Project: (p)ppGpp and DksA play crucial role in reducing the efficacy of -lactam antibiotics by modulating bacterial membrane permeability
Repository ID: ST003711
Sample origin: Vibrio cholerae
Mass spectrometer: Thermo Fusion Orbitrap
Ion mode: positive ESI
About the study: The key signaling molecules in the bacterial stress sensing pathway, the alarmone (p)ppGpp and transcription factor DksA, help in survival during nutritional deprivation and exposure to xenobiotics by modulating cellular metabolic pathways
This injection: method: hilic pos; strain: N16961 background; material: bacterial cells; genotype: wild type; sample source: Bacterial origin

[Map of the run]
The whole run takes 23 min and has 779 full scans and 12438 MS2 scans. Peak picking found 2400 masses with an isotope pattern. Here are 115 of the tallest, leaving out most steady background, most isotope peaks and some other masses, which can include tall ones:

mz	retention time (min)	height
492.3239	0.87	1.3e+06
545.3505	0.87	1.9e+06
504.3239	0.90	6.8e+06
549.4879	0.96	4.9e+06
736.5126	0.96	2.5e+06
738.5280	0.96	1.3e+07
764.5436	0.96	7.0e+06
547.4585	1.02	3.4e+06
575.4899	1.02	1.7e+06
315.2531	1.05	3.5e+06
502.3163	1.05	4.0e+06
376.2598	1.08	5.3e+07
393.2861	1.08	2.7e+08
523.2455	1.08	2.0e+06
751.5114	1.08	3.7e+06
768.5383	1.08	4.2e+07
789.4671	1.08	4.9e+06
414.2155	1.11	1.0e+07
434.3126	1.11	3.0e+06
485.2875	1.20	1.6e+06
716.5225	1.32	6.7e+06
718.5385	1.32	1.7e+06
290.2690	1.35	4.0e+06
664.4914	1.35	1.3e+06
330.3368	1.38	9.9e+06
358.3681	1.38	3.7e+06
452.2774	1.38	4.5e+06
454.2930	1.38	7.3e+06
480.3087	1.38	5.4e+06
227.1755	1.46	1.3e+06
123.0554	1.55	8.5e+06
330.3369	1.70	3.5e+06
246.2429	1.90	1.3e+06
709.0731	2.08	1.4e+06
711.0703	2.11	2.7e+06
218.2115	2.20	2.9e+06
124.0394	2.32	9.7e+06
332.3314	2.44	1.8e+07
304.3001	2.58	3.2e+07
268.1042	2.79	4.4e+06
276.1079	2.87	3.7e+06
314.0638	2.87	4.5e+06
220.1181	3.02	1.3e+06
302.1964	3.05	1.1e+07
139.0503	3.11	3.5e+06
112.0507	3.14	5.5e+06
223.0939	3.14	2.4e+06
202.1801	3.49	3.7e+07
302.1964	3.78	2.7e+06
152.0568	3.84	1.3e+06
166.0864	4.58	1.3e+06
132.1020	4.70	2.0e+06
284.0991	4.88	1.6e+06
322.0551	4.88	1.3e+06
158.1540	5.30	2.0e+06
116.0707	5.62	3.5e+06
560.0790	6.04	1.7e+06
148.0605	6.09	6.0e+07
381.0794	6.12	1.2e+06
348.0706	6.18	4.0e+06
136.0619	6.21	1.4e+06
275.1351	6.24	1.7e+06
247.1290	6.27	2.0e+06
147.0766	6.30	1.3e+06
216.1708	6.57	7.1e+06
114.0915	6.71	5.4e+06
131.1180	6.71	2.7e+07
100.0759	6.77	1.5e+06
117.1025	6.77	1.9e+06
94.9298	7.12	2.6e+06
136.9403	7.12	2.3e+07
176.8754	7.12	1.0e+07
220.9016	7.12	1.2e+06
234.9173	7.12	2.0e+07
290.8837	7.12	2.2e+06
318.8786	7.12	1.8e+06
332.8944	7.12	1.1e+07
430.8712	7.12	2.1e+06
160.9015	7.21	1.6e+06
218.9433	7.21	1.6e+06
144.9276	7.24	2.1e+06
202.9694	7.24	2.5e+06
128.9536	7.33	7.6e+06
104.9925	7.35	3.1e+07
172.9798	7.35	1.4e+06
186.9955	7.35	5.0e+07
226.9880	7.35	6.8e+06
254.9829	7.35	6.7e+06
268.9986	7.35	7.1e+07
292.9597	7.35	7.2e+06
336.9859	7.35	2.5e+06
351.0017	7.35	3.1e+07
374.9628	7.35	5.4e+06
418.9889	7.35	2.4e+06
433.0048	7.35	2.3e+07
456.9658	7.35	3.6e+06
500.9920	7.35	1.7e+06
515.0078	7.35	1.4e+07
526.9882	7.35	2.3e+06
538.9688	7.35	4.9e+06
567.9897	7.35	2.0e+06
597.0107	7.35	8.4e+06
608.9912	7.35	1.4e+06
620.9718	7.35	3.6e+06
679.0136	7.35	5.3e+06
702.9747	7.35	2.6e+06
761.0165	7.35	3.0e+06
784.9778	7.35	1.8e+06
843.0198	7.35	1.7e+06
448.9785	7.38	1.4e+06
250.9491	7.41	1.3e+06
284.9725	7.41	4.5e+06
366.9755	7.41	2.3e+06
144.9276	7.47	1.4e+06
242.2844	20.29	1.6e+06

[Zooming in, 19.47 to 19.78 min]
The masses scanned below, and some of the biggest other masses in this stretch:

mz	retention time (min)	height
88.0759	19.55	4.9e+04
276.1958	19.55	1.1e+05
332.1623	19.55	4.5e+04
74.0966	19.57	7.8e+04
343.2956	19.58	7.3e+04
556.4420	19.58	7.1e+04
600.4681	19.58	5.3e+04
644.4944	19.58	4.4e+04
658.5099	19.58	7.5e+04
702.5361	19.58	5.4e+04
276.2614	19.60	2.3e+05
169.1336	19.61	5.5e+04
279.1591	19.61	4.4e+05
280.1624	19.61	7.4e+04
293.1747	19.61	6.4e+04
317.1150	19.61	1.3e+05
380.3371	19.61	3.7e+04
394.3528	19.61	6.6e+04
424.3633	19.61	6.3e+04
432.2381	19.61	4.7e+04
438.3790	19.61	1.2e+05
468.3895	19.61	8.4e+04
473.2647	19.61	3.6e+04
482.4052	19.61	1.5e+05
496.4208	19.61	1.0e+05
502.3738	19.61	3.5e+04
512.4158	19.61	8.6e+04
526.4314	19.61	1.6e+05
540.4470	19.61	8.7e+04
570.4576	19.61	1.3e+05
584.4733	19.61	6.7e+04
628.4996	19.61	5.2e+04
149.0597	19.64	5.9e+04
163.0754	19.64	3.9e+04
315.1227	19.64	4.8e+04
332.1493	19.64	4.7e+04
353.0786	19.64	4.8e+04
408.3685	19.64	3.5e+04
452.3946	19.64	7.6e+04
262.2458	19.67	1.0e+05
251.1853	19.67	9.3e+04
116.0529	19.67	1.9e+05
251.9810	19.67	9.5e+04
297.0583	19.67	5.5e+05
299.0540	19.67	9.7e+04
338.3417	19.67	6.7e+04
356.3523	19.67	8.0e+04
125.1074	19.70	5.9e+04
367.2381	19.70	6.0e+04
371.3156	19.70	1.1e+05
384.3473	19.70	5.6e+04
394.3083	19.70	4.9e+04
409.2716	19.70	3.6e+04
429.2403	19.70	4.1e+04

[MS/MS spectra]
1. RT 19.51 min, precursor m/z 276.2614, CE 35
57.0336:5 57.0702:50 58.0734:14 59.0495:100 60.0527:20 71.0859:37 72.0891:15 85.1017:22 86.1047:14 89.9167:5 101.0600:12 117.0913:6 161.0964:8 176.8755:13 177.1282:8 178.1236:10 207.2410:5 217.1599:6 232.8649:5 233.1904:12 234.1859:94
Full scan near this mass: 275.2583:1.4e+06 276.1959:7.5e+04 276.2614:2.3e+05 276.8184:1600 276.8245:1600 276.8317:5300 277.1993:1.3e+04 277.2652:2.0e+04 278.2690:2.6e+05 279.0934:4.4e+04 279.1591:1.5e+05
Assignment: Likely formula C16H34O3 ([M+H]+, ion C16H35O3+). What was isolated is the M+1 isotope of that ion.

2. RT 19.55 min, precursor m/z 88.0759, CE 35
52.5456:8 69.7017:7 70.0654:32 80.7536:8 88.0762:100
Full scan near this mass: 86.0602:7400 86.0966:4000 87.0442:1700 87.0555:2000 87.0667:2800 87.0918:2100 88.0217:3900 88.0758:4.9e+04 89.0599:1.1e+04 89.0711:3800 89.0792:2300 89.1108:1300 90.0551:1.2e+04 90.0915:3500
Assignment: Likely formula C4H9NO ([M+H]+, ion C4H10NO+). A better scan would help confirm this.
Fragment ions: 70.0654 = C4H8N+ (loss of H2O); 88.0762 = precursor
Chance of each structure for C4H9NO [M+H]+: 2-(1-Aziridinyl)ethanol, OCCN1CC1 29%; 2-aminobut-3-en-2-ol, C=CC(C)(N)O 4%; something else 67%

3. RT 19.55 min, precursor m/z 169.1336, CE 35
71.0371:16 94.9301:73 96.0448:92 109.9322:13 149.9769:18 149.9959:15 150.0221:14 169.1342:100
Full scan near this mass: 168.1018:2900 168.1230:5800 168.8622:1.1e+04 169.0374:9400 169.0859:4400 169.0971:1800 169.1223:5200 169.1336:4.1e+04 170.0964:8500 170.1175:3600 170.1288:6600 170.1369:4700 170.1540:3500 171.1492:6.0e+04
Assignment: Tentative composition C9H17N2O+.

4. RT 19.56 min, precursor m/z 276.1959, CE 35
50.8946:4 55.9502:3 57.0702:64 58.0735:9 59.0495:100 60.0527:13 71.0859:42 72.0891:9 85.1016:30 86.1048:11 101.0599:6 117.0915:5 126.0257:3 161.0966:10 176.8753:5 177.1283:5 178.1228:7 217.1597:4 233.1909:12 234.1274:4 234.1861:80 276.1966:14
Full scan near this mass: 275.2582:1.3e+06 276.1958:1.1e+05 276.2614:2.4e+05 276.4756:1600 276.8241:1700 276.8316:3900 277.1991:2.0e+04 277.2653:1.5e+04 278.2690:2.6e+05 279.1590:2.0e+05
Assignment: Likely formula C17H25NO2 ([M+H]+, ion C17H26NO2+). The spectrum may be mixed.
Fragment ions: 57.0702 = C4H9+; 59.0495 = C3H7O+; 71.0859 = C5H11+; 85.1016 = C6H13+; 101.0599 = C5H9O2+; 117.0915 = C6H13O2+; 161.0966 = C11H13O+; 177.1283 = C12H17O+ (loss of C5H9NO); 178.1228 = C11H16NO+ (loss of C6H10O); 233.1909 = C16H25O+ (loss of HNCO); 234.1861 = C15H24NO+ (loss of C2H2O); 276.1966 = precursor

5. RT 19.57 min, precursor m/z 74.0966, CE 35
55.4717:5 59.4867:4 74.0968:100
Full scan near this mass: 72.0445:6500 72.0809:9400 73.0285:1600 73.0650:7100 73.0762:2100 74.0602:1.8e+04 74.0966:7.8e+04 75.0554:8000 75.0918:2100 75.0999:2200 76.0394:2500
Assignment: Tentative composition C4H12N+. A better scan would help confirm this.

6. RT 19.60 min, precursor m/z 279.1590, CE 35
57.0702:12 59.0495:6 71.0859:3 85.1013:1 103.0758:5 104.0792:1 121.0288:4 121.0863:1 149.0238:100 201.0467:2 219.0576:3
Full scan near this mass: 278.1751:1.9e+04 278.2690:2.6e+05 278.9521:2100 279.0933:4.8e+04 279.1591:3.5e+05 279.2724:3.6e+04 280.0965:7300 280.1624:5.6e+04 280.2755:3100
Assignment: Tentatively Dibutyl phthalate, CCCCOC(=O)c1ccccc1C(=O)OCCCC or a related isomer (C16H22O4, [M+H]+). Class: Benzene and substituted derivatives.
Fragment ions: 57.0702 = C4H9+; 59.0495 = C3H7O+; 103.0758 = C5H11O2+; 149.0238 = C8H5O3+

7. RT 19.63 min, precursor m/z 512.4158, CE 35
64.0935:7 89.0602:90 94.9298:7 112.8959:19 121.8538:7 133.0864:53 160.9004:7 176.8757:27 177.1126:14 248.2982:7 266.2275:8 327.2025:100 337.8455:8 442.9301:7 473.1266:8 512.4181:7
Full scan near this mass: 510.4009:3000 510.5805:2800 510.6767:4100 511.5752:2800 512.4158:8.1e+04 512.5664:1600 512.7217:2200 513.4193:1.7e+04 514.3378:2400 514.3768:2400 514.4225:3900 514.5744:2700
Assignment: Likely formula C26H54O8 ([M+NH4]+, ion C26H58NO8+). A better scan would help confirm this.
Fragment ions: 89.0602 = C4H9O2+; 133.0864 = C6H13O3+; 177.1126 = C8H17O4+; 327.2025 = C14H31O8+; 512.4181 = precursor
Chance of each structure for C26H54O8 [M+NH4]+: Dodecylheptaglycol, CCCCCCCCCCCCOCCOCCOCCOCCOCCOCCOCCO 25%; CCCCCCOCCOCCOCCOCCOCCOCCOCCOCCCCCC 3%; something else 72%

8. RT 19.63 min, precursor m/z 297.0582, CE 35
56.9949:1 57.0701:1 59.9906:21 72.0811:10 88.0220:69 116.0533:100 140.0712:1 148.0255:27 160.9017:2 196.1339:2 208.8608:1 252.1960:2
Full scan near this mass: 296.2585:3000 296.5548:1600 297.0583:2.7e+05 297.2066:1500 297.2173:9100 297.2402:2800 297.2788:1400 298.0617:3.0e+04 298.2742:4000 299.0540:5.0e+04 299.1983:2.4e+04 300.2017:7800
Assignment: Tentative composition C9H17N2O5S2+. Class: Organonitrogen compounds.
Fragment ions: 59.9906 = CH2NS+; 72.0811 = C4H10N+; 88.0220 = C3H6NS+; 116.0533 = C5H10NS+

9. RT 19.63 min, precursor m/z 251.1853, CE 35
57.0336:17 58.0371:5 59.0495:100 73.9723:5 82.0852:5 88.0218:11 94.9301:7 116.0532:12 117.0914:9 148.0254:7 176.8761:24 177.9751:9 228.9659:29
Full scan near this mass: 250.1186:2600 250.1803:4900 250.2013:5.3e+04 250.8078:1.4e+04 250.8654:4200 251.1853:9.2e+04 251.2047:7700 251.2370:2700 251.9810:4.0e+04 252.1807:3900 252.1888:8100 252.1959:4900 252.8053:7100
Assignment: [M+H]+ of C12H26O5; best candidate, uncertain: Tetrapropylene glycol, CC(O)COC(C)COC(C)COC(C)CO. A better scan would help confirm this.
Fragment ions: 57.0336 = C3H5O+; 59.0495 = C3H7O+; 117.0914 = C6H13O2+
Chance of each structure for C12H26O5 [M+H]+: Tetrapropylene glycol, CC(O)COC(C)COC(C)COC(C)CO 64%; something else 36%

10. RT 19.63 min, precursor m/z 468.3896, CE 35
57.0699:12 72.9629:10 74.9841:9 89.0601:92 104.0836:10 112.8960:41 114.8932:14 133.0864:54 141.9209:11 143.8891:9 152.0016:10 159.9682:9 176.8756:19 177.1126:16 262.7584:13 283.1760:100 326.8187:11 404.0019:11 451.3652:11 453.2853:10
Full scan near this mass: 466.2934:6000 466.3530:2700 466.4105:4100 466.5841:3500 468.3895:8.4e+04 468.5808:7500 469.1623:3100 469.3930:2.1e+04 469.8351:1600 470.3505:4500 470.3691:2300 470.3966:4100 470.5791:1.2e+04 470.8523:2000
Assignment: Tentative composition C24H54NO7+.
Fragment ions: 57.0699 = C4H9+; 283.1760 = C12H27O7+; 451.3652 = C24H51O7+ (loss of NH3)
Chance of each structure for C24H50O7 [M+NH4]+: Hexaethylene glycol monododecyl ether, CCCCCCCCCCCCOCCOCCOCCOCCOCCOCCO 35%; something else 65%

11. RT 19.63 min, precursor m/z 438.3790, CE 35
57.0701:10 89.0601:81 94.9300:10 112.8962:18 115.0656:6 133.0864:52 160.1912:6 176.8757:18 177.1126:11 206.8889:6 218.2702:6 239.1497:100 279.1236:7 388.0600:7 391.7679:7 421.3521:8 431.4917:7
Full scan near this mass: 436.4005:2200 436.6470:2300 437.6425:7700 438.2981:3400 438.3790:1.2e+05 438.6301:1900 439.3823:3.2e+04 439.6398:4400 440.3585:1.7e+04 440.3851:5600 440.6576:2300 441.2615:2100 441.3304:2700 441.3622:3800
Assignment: Likely formula C23H48O6 ([M+NH4]+, ion C23H52NO6+). Class: Organooxygen compounds.
Fragment ions: 57.0701 = C4H9+; 239.1497 = C10H23O6+
Chance of each structure for C23H48O6 [M+NH4]+: 2-[2-[2-[2-(2-tridecoxyethoxy)ethoxy]ethoxy]ethoxy]ethanol, CCCCCCCCCCCCCOCCOCCOCCOCCOCCO 15%; CCCCCCCCCCCC(C)OCCOCCOCCOCCOCCO (in silico) 5%; something else 80%

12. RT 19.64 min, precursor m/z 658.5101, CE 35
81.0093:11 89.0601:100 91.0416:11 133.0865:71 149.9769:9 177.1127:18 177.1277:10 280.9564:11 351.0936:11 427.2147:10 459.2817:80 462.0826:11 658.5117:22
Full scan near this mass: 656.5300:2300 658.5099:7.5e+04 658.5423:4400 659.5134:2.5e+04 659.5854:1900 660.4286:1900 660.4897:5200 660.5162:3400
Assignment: Likely formula C33H68O11 ([M+NH4]+, ion C33H72NO11+). Class: Organooxygen compounds.
Fragment ions: 89.0601 = C4H9O2+; 133.0865 = C6H13O3+; 177.1127 = C8H17O4+; 177.1277 = C12H17O+; 459.2817 = C20H43O11+; 658.5117 = precursor
Chance of each structure for C33H68O11 [M+NH4]+: C13-Alcohol-10-ethoxylate, CCCCCCCCCCCCCOCCOCCOCCOCCOCCOCCOCCOCCOCCOCCO 22%; CCCCCCCCCCCC(C)OCCOCCOCCOCCOCCOCCOCCOCCOCCOCCO 20%; CC(C)CCCCCCCCCCOCCOCCOCCOCCOCCOCCOCCOCCOCCOCCO 5%; something else 53%

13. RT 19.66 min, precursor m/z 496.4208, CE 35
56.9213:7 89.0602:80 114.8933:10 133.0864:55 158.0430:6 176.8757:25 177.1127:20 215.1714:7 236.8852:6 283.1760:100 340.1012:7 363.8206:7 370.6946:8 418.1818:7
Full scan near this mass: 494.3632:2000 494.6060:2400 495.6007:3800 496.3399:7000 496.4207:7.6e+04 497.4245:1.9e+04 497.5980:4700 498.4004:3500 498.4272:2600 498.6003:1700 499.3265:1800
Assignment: Likely formula C26H54O7 ([M+NH4]+, ion C26H58NO7+).
Fragment ions: 283.1760 = C12H27O7+

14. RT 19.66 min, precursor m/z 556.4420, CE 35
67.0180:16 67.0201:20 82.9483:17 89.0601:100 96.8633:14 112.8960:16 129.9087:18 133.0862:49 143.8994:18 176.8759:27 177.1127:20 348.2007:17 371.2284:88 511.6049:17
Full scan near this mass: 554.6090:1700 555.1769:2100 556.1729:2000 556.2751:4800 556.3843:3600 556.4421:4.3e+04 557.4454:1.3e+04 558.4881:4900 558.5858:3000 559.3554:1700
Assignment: Likely formula C28H58O9 ([M+NH4]+, ion C28H62NO9+). The call may need more than this one scan.
Fragment ions: 67.0180 = C4H3O+; 89.0601 = C4H9O2+; 133.0862 = C6H13O3+; 177.1127 = C8H17O4+; 371.2284 = C16H35O9+
Chance of each structure for C28H58O9 [M+NH4]+: Octaethylene glycol monododecyl ether, CCCCCCCCCCCCOCCOCCOCCOCCOCCOCCOCCOCCO 52%; something else 48%

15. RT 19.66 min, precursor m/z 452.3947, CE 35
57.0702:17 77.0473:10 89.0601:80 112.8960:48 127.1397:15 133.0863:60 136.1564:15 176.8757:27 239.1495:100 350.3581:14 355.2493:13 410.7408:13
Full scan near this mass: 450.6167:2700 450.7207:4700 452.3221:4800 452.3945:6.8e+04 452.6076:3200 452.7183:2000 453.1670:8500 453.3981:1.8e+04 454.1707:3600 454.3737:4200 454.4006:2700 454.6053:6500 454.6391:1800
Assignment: Likely formula C24H50O6 ([M+NH4]+, ion C24H54NO6+).
Fragment ions: 57.0702 = C4H9+; 239.1495 = C10H23O6+
Chance of each structure for C24H50O6 [M+NH4]+: CCCCCCCCCCCCCCOCCOCCOCCOCCOCCO 37%; CCCCCCCCCCC(C)CCOCCOCCOCCOCCOCCO (in silico) 3%; CCCCCCCCCCCCC(C)OCCOCCOCCOCCOCCO (in silico) 3%; something else 57%

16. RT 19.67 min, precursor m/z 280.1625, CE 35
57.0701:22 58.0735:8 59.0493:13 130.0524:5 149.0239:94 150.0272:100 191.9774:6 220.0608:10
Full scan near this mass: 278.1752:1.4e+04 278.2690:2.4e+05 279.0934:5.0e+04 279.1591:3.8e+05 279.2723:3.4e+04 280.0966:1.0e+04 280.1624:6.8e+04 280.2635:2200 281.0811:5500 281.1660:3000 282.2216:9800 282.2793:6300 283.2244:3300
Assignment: Likely formula C16H22O4 ([M+H]+, ion C16H23O4+). Class: Benzene and substituted derivatives. What was isolated is the M+1 isotope of that ion.

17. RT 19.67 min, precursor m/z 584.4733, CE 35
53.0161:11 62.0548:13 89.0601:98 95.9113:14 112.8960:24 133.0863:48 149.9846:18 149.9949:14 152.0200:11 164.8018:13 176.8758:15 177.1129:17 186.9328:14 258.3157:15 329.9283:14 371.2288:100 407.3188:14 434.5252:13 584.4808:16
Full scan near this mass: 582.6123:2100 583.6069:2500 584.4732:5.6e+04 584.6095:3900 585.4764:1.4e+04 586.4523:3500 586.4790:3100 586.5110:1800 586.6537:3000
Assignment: Tentative composition C30H66NO9+.
Fragment ions: 89.0601 = C4H9O2+; 133.0863 = C6H13O3+; 152.0200 = C3H6NO6+; 177.1129 = C8H17O4+; 371.2288 = C16H35O9+; 584.4808 = precursor
Chance of each structure for C30H62O9 [M+NH4]+: CCCCCCCCCCCCCCOCCOCCOCCOCCOCCOCCOCCOCCO 46%; something else 54%

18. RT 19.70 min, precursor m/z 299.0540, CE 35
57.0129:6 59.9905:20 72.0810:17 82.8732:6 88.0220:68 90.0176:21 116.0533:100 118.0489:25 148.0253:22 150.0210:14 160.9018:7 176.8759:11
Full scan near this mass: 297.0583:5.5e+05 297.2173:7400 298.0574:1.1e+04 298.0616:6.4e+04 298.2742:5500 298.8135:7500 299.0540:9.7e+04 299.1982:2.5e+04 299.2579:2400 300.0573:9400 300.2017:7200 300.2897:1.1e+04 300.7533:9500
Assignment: Tentative composition C9H17N2O5S2+. What was isolated is the M+2 isotope of that ion.

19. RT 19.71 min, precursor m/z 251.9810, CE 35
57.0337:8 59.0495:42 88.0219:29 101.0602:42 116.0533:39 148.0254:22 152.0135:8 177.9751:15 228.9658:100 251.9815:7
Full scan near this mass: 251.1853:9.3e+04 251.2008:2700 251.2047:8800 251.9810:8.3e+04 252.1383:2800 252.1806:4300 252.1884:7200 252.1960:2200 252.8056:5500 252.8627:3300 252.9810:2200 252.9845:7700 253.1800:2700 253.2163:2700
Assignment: By mass alone: 57.0337 C3H5O+.

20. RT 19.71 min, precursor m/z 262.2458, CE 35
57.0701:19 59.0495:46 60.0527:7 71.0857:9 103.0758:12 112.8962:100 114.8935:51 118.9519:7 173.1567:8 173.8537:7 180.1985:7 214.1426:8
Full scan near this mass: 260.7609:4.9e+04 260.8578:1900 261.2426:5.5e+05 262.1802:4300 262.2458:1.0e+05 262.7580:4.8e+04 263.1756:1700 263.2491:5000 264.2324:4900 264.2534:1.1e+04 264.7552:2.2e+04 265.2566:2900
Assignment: Composition C15H33O3+; not identified further. What was isolated is the M+1 isotope of that ion.

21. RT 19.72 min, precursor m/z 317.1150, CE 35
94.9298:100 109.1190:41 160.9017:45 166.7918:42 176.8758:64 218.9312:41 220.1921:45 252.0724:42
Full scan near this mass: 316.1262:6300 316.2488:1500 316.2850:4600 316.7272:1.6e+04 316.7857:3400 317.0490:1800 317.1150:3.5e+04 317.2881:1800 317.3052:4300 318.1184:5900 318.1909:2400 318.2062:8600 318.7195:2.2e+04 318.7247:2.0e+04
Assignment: Appears at about the same time as scan 6, and the two masses fit one molecule, C16H22O4, as [M+H]+ there and [M+K]+ here. So this ion is probably C16H22KO4+.

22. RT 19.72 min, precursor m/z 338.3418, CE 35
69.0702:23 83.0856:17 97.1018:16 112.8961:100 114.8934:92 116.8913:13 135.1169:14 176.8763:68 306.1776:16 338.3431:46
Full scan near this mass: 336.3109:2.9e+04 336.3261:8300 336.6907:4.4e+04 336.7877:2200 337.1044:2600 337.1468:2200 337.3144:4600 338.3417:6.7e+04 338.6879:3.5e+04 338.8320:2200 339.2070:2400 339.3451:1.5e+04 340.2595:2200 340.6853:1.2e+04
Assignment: Composition C22H44NO+; not identified further. Another ion of the same compound would help confirm this. Some main peaks are unassigned, so the spectrum may be mixed.

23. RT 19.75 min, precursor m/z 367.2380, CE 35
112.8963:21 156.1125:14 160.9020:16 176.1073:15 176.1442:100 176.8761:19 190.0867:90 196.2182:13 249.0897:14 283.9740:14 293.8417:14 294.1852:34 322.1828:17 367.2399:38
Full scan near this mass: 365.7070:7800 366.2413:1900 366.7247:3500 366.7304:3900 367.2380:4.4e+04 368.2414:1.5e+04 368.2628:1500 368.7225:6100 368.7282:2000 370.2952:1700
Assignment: Likely 2-Benzyl-2-dimethylamino-1-(4-morpholinophenyl)-1-butanone, CCC(Cc1ccccc1)(C(=O)c1ccc(N2CCOCC2)cc1)N(C)C (C23H30N2O2, [M+H]+). Class: Oxazinanes.
Fragment ions: 176.1073 = C11H14NO+; 176.1442 = C12H18N+ (piece *C(CC)(Cc1ccccc1)N(C)C); 190.0867 = C11H12NO2+ (piece *C(=O)c1ccc(N2CCOCC2)cc1); 367.2399 = precursor
Chance of each structure for C23H30N2O2 [M+H]+: 2-Benzyl-2-dimethylamino-1-(4-morpholinophenyl)-1-butanone, CCC(Cc1ccccc1)(C(=O)c1ccc(N2CCOCC2)cc1)N(C)C 88%; something else 12%

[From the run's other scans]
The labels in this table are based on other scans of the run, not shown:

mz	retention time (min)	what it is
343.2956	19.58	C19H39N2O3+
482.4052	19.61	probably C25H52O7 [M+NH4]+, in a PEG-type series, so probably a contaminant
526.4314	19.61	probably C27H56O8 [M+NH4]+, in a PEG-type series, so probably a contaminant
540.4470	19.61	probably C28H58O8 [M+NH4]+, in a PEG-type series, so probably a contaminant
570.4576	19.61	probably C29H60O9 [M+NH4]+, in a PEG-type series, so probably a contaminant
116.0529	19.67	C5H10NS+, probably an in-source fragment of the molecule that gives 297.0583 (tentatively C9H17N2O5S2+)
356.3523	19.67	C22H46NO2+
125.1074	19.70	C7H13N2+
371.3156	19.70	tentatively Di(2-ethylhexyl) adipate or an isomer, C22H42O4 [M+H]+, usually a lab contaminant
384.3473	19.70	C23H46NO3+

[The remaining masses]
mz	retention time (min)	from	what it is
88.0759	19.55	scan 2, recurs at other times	probably C4H9NO [M+H]+ (perhaps background, or a peak's tail)
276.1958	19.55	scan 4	probably C17H25NO2 [M+H]+ (the spectrum may be mixed)
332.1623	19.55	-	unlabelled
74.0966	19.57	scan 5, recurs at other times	tentatively C4H12N+ (perhaps background, or a peak's tail)
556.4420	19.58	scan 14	probably C28H58O9 [M+NH4]+, in a PEG-type series, so probably a contaminant
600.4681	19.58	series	probably a PEG-type polymer or detergent, one of a series with steps of C2H4O
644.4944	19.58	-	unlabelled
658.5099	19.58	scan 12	probably C33H68O11 [M+NH4]+
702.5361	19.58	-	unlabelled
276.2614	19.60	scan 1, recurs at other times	perhaps an isotope peak of C16H35O3+ (perhaps background, or a peak's tail)
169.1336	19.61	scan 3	tentatively C9H17N2O+
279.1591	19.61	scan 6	tentatively Dibutyl phthalate or an isomer, C16H22O4 [M+H]+, usually a lab contaminant
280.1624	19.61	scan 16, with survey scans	probably an isotope peak of 279.1591
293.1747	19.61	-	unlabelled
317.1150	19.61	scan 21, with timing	probably [M+K]+ of the molecule that gives 279.1591 (tentatively Dibutyl phthalate or an isomer), usually a lab contaminant
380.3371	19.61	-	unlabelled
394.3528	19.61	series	probably a PEG-type polymer or detergent, one of a series with steps of C2H4O
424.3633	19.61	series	probably a PEG-type polymer or detergent, one of a series with steps of C2H4O
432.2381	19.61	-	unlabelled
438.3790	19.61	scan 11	probably C23H48O6 [M+NH4]+, in a PEG-type series, so probably a contaminant
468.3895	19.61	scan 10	tentatively C24H54NO7+, in a PEG-type series, so probably a contaminant
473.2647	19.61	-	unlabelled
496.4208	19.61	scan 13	probably C26H54O7 [M+NH4]+, in a PEG-type series, so probably a contaminant
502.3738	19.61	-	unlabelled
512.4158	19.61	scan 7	probably C26H54O8 [M+NH4]+, in a PEG-type series, so probably a contaminant
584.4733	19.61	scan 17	tentatively C30H66NO9+, in a PEG-type series, so probably a contaminant
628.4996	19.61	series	probably a PEG-type polymer or detergent, one of a series with steps of C2H4O
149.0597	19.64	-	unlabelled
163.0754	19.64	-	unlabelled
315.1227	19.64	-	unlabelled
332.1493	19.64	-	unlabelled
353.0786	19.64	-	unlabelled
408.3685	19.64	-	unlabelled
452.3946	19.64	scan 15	probably C24H50O6 [M+NH4]+, in a PEG-type series, so probably a contaminant
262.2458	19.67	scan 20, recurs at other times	perhaps an isotope peak of C15H33O3+ (perhaps background, or a peak's tail)
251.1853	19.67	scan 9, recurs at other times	tentatively Tetrapropylene glycol, C12H26O5 [M+H]+, usually a lab contaminant (perhaps background, or a peak's tail)
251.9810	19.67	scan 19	unlabelled
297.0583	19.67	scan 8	tentatively C9H17N2O5S2+
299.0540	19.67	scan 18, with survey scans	probably an isotope peak of 297.0583
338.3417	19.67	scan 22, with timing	probably [M+H-H2O]+ of the molecule that gives 356.3523 (C22H45NO2)
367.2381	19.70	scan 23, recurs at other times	likely 2-Benzyl-2-dimethylamino-1-(4-morpholinophenyl)-1-butanone, C23H30N2O2 [M+H]+, usually a lab contaminant (perhaps background, or a peak's tail)
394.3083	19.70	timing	probably [M+K]+ of the molecule that gives 356.3523 (C22H45NO2)
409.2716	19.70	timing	probably [M+K]+ of the molecule that gives 371.3156 (tentatively Di(2-ethylhexyl) adipate or an isomer), usually a lab contaminant
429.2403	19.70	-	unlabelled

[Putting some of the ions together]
- At 19.61 min, 2 masses probably come from one molecule, tentatively Dibutyl phthalate or an isomer (C16H22O4), usually a lab contaminant: 279.1591 [M+H]+ and 317.1150 [M+K]+.
- At 19.67 min, 3 masses probably come from one molecule, C22H45NO2: 356.3523 [M+H]+, 394.3083 [M+K]+ and 338.3417 [M+H-H2O]+.
- At 19.70 min, 2 masses probably come from one molecule, tentatively Di(2-ethylhexyl) adipate or an isomer (C22H42O4), usually a lab contaminant: 371.3156 [M+H]+ and 409.2716 [M+K]+.